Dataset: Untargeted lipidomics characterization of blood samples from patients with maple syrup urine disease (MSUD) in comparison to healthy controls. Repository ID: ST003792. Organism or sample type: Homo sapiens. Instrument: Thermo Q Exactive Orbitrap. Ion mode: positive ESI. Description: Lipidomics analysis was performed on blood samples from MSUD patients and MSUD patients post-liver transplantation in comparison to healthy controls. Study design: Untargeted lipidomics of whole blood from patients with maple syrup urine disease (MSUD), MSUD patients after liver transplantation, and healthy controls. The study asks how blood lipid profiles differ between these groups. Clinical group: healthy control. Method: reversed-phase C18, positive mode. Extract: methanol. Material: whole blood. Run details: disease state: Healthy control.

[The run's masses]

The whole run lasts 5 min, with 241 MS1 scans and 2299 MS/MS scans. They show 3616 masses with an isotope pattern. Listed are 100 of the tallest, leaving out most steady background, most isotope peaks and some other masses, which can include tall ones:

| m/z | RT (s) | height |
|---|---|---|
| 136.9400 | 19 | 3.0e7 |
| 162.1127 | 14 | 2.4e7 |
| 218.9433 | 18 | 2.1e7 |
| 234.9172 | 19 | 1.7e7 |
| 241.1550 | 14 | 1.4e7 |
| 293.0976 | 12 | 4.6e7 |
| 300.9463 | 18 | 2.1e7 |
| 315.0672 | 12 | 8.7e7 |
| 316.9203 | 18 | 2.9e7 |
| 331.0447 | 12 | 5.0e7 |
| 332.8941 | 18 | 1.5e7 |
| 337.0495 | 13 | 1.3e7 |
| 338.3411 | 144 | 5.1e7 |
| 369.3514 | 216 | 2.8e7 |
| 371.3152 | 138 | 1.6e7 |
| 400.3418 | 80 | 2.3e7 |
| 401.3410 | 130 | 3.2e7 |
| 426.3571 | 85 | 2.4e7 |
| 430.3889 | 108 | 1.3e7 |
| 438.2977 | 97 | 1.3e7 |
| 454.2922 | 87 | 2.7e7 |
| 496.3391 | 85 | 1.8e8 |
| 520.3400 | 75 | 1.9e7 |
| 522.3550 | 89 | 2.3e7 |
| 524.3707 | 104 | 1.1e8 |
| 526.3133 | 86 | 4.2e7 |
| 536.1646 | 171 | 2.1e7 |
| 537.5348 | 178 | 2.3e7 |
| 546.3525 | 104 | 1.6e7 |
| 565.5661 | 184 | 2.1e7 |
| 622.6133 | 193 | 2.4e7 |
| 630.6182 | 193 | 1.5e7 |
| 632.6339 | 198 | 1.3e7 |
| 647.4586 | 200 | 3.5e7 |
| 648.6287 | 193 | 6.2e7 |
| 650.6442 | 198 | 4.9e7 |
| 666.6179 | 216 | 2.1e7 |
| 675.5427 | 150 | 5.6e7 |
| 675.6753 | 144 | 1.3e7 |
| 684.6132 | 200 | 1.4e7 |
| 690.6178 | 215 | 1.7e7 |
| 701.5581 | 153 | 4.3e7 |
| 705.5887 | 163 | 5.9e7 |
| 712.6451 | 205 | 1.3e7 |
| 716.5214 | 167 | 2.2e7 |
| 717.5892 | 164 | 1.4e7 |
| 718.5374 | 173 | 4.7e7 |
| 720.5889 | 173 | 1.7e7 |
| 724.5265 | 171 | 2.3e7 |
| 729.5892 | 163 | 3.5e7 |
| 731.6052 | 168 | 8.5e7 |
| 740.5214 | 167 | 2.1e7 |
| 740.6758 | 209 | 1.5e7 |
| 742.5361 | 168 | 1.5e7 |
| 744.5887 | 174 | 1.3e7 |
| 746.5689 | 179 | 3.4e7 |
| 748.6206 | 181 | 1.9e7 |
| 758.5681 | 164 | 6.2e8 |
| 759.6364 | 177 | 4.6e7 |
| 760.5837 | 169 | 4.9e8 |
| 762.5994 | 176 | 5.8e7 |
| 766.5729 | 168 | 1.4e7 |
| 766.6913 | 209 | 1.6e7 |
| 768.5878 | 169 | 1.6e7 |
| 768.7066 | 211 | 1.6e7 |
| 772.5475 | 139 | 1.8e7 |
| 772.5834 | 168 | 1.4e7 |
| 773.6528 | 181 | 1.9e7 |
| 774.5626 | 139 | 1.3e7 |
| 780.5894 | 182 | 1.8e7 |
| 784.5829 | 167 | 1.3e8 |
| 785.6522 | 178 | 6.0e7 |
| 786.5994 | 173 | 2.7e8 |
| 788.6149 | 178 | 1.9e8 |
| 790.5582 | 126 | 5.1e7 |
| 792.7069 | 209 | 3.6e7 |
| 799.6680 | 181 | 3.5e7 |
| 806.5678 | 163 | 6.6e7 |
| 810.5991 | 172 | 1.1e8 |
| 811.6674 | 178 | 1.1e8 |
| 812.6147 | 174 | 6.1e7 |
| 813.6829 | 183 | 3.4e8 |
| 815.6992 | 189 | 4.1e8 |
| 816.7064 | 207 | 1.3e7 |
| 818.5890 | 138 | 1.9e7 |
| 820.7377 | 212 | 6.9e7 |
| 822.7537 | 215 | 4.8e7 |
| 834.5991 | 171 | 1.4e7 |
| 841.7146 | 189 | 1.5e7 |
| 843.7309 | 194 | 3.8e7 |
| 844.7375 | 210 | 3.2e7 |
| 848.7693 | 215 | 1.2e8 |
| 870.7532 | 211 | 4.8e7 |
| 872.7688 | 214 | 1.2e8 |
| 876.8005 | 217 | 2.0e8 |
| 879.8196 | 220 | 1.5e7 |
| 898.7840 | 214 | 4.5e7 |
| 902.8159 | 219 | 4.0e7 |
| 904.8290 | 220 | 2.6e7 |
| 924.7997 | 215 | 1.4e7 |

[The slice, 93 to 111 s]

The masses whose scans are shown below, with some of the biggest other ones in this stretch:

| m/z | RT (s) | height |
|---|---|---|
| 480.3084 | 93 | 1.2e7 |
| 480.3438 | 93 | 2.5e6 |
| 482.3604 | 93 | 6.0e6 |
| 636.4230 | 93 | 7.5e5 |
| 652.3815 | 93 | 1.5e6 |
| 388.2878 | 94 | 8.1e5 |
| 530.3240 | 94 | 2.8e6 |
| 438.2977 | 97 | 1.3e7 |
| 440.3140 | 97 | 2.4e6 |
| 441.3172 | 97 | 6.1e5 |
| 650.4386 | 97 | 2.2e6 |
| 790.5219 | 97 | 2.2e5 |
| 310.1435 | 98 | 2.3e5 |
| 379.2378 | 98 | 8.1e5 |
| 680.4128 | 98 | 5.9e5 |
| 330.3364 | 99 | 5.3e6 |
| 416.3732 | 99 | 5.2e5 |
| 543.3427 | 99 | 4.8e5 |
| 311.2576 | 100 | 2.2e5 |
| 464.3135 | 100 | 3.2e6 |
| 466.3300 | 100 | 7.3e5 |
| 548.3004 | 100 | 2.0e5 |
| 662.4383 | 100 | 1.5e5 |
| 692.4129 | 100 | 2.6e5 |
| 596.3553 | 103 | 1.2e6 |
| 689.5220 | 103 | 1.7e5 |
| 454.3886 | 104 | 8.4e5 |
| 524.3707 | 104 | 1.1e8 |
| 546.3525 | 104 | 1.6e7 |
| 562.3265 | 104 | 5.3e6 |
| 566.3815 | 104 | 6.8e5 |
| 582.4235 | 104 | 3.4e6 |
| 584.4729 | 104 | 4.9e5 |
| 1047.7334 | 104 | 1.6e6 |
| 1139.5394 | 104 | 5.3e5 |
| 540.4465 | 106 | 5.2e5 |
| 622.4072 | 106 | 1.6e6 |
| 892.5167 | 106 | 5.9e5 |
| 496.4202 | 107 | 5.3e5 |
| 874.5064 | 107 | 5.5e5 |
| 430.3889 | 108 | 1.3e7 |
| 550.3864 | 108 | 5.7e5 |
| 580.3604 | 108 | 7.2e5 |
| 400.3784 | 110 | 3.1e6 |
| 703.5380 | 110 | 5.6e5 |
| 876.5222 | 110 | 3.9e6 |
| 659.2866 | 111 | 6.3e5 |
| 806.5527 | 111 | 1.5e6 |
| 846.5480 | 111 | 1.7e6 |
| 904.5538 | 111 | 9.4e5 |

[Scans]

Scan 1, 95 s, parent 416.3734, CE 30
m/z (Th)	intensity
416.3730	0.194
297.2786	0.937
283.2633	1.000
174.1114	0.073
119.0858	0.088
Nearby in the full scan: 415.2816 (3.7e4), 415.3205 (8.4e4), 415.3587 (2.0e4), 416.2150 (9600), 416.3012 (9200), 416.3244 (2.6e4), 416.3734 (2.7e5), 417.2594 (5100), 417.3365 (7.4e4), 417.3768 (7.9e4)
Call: Ion formula probably C24H50NO4+. Confidence 0.57.
Peak assignments:
  119.0858: C9H11+
  283.2633: C18H35O2+
  416.3730: C24H50NO4+ precursor

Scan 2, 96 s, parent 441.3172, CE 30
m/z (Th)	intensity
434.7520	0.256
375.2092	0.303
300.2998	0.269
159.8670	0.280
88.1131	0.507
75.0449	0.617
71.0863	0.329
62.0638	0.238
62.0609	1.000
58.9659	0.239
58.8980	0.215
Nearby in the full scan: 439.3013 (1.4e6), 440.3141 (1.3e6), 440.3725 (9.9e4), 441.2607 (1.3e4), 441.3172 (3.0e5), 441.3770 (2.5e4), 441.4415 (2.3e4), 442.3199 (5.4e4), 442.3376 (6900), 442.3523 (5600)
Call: Losses from the precursor: C2H8NO4P to 300.2998. Fragments with one fitting formula: 88.1131 C5H14N+, 75.0449 C3H7O2+, 71.0863 C5H11+, 62.0609 C2H8NO+. Ranked ion formulas (unconfirmed): C20H45N2O8+, score 0.11.

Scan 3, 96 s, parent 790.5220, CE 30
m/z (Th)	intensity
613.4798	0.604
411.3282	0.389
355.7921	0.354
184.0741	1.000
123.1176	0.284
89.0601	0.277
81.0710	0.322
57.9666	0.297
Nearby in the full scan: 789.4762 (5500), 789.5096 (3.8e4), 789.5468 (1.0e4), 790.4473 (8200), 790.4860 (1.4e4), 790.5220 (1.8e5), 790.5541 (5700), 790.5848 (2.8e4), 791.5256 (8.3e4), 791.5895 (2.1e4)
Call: Ion formula probably C41H77NO11P+. A better scan would help confirm this. Confidence 0.71.
Peak assignments:
  81.0710: C6H9+
  123.1176: C9H15+
  184.0741: C5H15NO4P+
  411.3282: C28H43O2+
  613.4798: C39H66O3P+

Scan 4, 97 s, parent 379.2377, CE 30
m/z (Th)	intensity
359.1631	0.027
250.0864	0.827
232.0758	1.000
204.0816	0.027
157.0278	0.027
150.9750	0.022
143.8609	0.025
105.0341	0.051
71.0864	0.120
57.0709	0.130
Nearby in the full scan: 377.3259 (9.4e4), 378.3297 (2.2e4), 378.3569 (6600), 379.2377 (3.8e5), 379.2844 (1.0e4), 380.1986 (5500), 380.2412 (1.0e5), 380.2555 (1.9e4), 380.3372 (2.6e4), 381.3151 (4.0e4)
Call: C24H27NO2, seen as [M+NH4]+; assigned to Octocrylene, CCCCC(CC)COC(=O)C(C#N)=C(c1ccccc1)c1ccccc1. Confidence 0.96. Likely class: Benzene and substituted derivatives.
Ranked candidates for C24H27NO2 [M+NH4]+:
  Octocrylene, CCCCC(CC)COC(=O)C(C#N)=C(c1ccccc1)c1ccccc1: 96%
  other: 4%
Peak assignments:
  57.0709: C4H9+ (*CCCC)
  71.0864: C5H11+
  105.0341: C7H5O+
  250.0864: C16H12NO2+ (*OC(=O)C(C#N)=C(c1ccccc1)c1ccccc1)

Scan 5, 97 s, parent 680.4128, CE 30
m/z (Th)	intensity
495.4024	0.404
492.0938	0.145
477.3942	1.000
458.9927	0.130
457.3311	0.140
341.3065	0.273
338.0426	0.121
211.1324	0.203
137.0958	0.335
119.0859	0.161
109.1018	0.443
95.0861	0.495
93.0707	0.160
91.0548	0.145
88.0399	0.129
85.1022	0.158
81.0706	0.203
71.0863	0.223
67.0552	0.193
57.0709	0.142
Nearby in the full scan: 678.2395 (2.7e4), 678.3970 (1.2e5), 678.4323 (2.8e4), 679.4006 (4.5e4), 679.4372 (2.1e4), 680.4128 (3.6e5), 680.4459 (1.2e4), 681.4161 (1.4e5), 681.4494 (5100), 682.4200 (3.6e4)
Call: Fragments with one fitting formula: 119.0859 C9H11+, 109.1018 C8H13+, 95.0861 C7H11+, 93.0707 C7H9+, 91.0548 C7H7+, 88.0399 C3H6NO2+, 85.1022 C6H13+, 81.0706 C6H9+, 71.0863 C5H11+, 67.0552 C5H7+, 57.0709 C4H9+.

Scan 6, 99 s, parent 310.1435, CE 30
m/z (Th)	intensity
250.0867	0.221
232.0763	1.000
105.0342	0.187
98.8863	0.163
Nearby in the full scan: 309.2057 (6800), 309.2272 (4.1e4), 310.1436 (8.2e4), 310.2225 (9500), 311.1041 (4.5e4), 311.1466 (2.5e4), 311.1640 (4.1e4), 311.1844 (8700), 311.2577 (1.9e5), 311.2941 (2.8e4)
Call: Ion formula probably C19H20NO3+. Confidence 0.88.
Ranked candidates for C19H19NO3 [M+H]+:
  propan-2-yl 5,5-diphenyl-4H-1,2-oxazole-3-carboxylate, CC(C)OC(=O)C1=NOC(c2ccccc2)(c2ccccc2)C1: 7%
  propyl 2-[3-(2-aminophenyl)prop-2-enoyl]benzoate, CCCOC(=O)c1ccccc1C(=O)C=Cc1ccccc1N: 5%
  propyl 5,5-diphenyl-4H-1,2-oxazole-3-carboxylate, CCCOC(=O)C1=NOC(c2ccccc2)(c2ccccc2)C1: 5%
  other: 83%
Peak assignments:
  105.0342: C7H5O+
  232.0763: C16H10NO+
  250.0867: C16H12NO2+

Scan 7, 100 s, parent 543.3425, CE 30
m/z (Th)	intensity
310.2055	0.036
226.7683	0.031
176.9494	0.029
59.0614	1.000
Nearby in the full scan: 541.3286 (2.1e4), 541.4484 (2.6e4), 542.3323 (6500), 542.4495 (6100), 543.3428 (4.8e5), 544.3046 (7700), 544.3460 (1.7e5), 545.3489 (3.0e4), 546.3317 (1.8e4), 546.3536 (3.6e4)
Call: Ion formula probably C31H47N2O6+. This ion alone may not settle the call. Confidence 0.66.
Peak assignments:
  59.0614: C2H7N2+

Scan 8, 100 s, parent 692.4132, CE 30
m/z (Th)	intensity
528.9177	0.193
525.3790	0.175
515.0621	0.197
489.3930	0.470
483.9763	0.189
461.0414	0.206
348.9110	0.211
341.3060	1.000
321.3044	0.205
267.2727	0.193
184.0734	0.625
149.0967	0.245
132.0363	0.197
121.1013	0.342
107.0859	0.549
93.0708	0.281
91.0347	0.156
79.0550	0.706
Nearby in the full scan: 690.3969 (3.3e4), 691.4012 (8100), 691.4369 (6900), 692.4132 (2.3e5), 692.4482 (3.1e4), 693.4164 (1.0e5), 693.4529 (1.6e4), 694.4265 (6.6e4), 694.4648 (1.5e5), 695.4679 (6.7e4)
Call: Fragments with one fitting formula: 149.0967 C10H13O+, 121.1013 C9H13+, 107.0859 C8H11+, 93.0708 C7H9+, 79.0550 C6H7+. Ranked ion formulas (unconfirmed): C39H59NNaO8+, score 0.10.

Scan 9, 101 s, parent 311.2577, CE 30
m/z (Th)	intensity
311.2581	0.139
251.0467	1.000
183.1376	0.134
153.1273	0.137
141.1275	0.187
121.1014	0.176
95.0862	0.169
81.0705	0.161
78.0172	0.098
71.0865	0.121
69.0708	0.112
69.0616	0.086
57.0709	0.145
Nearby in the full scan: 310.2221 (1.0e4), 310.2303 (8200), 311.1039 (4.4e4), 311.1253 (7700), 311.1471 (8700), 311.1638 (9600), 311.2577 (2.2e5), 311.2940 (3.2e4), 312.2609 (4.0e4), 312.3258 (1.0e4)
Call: The ion is C19H35O3+. Confidence 0.97.
Peak assignments:
  57.0709: C4H9+
  69.0708: C5H9+
  71.0865: C5H11+
  81.0705: C6H9+
  95.0862: C7H11+
  121.1014: C9H13+
  141.1275: C9H17O+
  153.1273: C10H17O+
  311.2581: C19H35O3+ precursor

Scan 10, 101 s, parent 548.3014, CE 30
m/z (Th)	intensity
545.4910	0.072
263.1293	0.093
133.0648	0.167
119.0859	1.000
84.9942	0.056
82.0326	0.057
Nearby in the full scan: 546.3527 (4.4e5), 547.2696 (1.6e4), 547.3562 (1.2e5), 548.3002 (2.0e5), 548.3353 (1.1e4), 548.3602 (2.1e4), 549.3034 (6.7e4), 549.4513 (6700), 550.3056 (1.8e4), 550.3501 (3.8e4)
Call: Fragments with one fitting formula: 119.0859 C9H11+. Ranked ion formulas (unconfirmed): C33H42NO6+, score 0.31.

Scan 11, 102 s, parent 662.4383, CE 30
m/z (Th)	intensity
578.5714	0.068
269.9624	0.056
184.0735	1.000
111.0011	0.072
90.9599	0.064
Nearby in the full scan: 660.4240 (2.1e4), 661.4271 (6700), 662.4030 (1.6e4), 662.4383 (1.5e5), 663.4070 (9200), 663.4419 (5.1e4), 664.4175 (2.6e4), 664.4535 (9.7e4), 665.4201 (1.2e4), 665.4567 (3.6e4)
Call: Ion C34H65NO9P+, likely [M+H-H2O]+ of C34H66NO10P; structure open. Confidence 0.81.
Peak assignments:
  184.0735: C5H15NO4P+

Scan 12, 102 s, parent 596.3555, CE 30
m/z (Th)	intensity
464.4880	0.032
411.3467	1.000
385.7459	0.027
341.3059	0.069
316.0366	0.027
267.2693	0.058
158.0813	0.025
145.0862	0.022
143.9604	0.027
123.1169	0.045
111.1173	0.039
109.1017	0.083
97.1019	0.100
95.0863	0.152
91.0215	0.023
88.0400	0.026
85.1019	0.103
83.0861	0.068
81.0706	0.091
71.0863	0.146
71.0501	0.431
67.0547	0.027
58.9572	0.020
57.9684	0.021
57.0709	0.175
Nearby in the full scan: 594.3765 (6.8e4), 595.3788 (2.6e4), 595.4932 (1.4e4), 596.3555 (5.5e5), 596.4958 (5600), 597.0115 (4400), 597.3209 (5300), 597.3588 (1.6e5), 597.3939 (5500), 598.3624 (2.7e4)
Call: The ion is C28H55NO10P+. Confidence 0.99.
Peak assignments:
  57.0709: C4H9+
  71.0501: C4H7O+
  71.0863: C5H11+
  81.0706: C6H9+
  83.0861: C6H11+
  85.1019: C6H13+
  95.0863: C7H11+
  97.1019: C7H13+
  109.1017: C8H13+
  123.1169: C9H15+
  267.2693: C18H35O+
  341.3059: C21H41O3+

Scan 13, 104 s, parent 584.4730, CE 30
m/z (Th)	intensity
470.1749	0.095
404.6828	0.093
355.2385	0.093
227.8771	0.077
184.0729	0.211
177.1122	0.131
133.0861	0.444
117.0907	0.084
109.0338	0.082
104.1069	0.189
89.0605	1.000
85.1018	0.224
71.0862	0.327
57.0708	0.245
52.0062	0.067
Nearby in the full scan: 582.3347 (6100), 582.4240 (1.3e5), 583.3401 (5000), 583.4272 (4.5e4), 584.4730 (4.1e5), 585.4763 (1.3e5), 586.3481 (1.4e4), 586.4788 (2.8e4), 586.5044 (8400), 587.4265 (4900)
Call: [M+NH4]+ of C30H62O9; a weak lead is CCCCCCCCCCCCCCOCCOCCOCCOCCOCCOCCOCCOCCO or something close to it. Confidence 0.57.
Peak assignments:
  57.0708: C4H9+
  71.0862: C5H11+
  85.1018: C6H13+
  89.0605: C4H9O2+
  117.0907: C6H13O2+
  133.0861: C6H13O3+
  177.1122: C8H17O4+

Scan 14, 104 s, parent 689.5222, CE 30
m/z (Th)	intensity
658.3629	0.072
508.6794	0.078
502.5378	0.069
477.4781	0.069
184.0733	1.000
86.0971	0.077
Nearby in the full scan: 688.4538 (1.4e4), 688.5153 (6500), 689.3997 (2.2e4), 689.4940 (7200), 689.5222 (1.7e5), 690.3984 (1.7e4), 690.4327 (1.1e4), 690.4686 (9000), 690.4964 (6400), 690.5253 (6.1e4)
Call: Ion C37H74N2O7P+, likely [M+NH4]+ of C37H70NO7P; structure open. Confidence 0.77.
Peak assignments:
  86.0971: C5H12N+
  184.0733: C5H15NO4P+
  477.4781: C31H61N2O+
  502.5378: C35H68N+

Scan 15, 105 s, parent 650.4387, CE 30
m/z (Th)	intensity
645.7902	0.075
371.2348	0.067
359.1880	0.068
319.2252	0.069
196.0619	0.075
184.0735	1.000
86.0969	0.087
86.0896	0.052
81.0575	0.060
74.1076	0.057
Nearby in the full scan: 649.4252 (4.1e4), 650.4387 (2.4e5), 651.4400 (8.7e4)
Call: Tentatively the lipid PC 25:1;O (C33H64NO9P, [M+H]+). Confidence 0.51.
Peak assignments:
  86.0969: C5H12N+
  184.0735: C5H15NO4P+
  196.0619: C9H10NO4+
  371.2348: C20H36O4P+

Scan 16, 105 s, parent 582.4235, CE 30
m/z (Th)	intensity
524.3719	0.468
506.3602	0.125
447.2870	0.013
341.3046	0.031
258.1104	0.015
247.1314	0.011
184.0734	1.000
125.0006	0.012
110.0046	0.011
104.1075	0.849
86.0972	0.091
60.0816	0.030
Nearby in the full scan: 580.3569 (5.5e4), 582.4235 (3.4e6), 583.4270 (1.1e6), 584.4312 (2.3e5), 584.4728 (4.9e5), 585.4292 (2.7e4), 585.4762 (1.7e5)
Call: Fragments with one fitting formula: 104.1075 C5H14NO+, 86.0972 C5H12N+. Possible markers: 104.1075 (choline).

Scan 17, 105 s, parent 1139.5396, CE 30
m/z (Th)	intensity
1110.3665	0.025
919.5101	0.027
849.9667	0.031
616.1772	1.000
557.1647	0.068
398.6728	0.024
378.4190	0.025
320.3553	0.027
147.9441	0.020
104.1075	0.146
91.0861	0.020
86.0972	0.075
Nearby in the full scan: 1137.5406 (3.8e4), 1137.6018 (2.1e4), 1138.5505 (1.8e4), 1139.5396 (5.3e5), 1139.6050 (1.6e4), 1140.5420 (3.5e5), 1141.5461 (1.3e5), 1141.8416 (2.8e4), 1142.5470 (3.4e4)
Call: Fragments with one fitting formula: 104.1075 C5H14NO+, 86.0972 C5H12N+.

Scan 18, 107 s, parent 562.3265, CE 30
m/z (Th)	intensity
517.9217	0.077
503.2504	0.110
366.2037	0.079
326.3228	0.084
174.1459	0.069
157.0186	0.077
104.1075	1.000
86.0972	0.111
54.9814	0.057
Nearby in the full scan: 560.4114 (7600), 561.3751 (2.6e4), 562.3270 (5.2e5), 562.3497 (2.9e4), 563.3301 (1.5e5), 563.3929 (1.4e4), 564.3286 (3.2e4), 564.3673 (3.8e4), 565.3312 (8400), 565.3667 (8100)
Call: Tentatively the lipid LPC 18:0 (C26H54NO7P, [M+K]+). Confidence 0.55.
Peak assignments:
  86.0972: C5H12N+
  104.1075: C5H14NO+

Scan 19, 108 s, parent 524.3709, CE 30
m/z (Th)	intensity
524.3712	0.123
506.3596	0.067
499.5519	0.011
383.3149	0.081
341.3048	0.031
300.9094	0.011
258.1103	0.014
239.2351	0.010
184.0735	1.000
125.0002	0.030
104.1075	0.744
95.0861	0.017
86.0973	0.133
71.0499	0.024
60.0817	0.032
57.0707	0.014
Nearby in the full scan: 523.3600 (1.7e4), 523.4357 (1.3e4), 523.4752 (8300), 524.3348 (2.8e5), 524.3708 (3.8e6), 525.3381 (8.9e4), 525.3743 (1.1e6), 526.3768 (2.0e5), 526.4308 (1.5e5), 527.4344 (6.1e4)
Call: Elutes with scan 18, and together they fit one molecule, C26H54NO7P, as [M+K]+ there and [M+H]+ here. LPC 18:0, C26H54NO7P, [M+H]+; lysophosphatidylcholine by its class-specific fragments.
Peak assignments:
  86.0973: C5H12N+
  104.1075: C5H14NO+
  184.0735: C5H15NO4P+
  524.3712: C26H55NO7P+ precursor

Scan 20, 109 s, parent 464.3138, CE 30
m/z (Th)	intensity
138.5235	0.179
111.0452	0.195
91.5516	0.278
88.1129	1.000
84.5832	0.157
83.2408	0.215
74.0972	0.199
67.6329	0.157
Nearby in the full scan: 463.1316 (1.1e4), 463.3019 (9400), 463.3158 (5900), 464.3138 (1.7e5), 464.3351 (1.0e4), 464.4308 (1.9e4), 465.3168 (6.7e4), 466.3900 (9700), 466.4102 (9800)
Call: [M+H]+ of LPE O-18:2, C23H46NO6P. A better scan would help confirm this. Confidence 0.91.
Peak assignments:
  74.0972: C4H12N+
  88.1129: C5H14N+
  111.0452: C6H7O2+

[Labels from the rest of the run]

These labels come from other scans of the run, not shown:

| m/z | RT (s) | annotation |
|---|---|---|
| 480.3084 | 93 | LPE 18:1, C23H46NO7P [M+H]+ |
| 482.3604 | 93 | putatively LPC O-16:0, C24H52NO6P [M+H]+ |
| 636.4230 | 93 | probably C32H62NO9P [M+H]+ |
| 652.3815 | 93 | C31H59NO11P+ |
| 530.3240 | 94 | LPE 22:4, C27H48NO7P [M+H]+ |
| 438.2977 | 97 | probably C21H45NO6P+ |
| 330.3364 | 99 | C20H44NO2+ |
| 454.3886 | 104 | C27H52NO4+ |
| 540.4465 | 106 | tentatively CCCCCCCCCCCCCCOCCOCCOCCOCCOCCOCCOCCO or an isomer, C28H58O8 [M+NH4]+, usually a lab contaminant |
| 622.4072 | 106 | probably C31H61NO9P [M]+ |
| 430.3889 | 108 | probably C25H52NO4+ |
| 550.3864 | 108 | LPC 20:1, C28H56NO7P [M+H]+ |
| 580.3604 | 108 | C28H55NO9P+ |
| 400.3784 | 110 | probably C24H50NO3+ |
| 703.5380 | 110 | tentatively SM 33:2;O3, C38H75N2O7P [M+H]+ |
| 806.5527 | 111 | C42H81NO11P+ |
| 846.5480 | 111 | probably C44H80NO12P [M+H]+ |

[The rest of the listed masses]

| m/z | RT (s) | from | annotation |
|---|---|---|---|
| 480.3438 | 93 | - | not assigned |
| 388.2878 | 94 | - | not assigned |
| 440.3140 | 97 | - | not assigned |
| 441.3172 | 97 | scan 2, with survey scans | probably an isotope peak of 440.3140 |
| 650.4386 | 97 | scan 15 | tentatively PC 25:1;O, C33H64NO9P [M+H]+ |
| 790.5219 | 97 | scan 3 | tentatively C41H77NO11P+ |
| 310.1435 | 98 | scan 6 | tentatively C19H20NO3+ |
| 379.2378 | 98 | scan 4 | Octocrylene, C24H27NO2 [M+NH4]+, usually a lab contaminant |
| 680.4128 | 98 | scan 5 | not assigned |
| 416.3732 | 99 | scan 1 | tentatively C24H50NO4+ |
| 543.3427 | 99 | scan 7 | tentatively C31H47N2O6+ |
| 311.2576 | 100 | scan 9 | C19H35O3+ |
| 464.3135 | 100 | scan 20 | likely LPE O-18:2, C23H46NO6P [M+H]+ |
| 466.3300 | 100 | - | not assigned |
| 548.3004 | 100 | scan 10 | not assigned |
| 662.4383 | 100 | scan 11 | probably C34H66NO10P [M+H-H2O]+ |
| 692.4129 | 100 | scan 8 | not assigned |
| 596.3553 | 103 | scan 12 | C28H55NO10P+ |
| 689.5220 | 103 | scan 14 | probably C37H70NO7P [M+NH4]+ |
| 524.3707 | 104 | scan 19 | LPC 18:0, C26H54NO7P [M+H]+ |
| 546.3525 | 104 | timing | probably [M+Na]+ of the molecule that gives 524.3707 (LPC 18:0) |
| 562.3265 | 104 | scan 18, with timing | probably [M+K]+ of the molecule that gives 524.3707 (LPC 18:0) |
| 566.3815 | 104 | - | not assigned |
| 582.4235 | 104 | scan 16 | not assigned |
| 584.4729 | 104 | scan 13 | tentatively CCCCCCCCCCCCCCOCCOCCOCCOCCOCCOCCOCCOCCO or an isomer, C30H62O9 [M+NH4]+, usually a lab contaminant |
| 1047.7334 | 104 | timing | probably [2M+H]+ of the molecule that gives 524.3707 (LPC 18:0) |
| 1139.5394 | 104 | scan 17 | not assigned |
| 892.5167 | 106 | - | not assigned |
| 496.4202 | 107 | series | probably an ethoxylated polymer, one of a series with steps of C2H4O |
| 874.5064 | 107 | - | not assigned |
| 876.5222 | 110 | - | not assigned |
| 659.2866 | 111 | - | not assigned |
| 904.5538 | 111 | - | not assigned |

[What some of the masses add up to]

- At 104 s, 4 masses probably come from one molecule, LPC 18:0 (C26H54NO7P): 524.3707 [M+H]+, 546.3525 [M+Na]+, 562.3265 [M+K]+ and 1047.7334 [2M+H]+.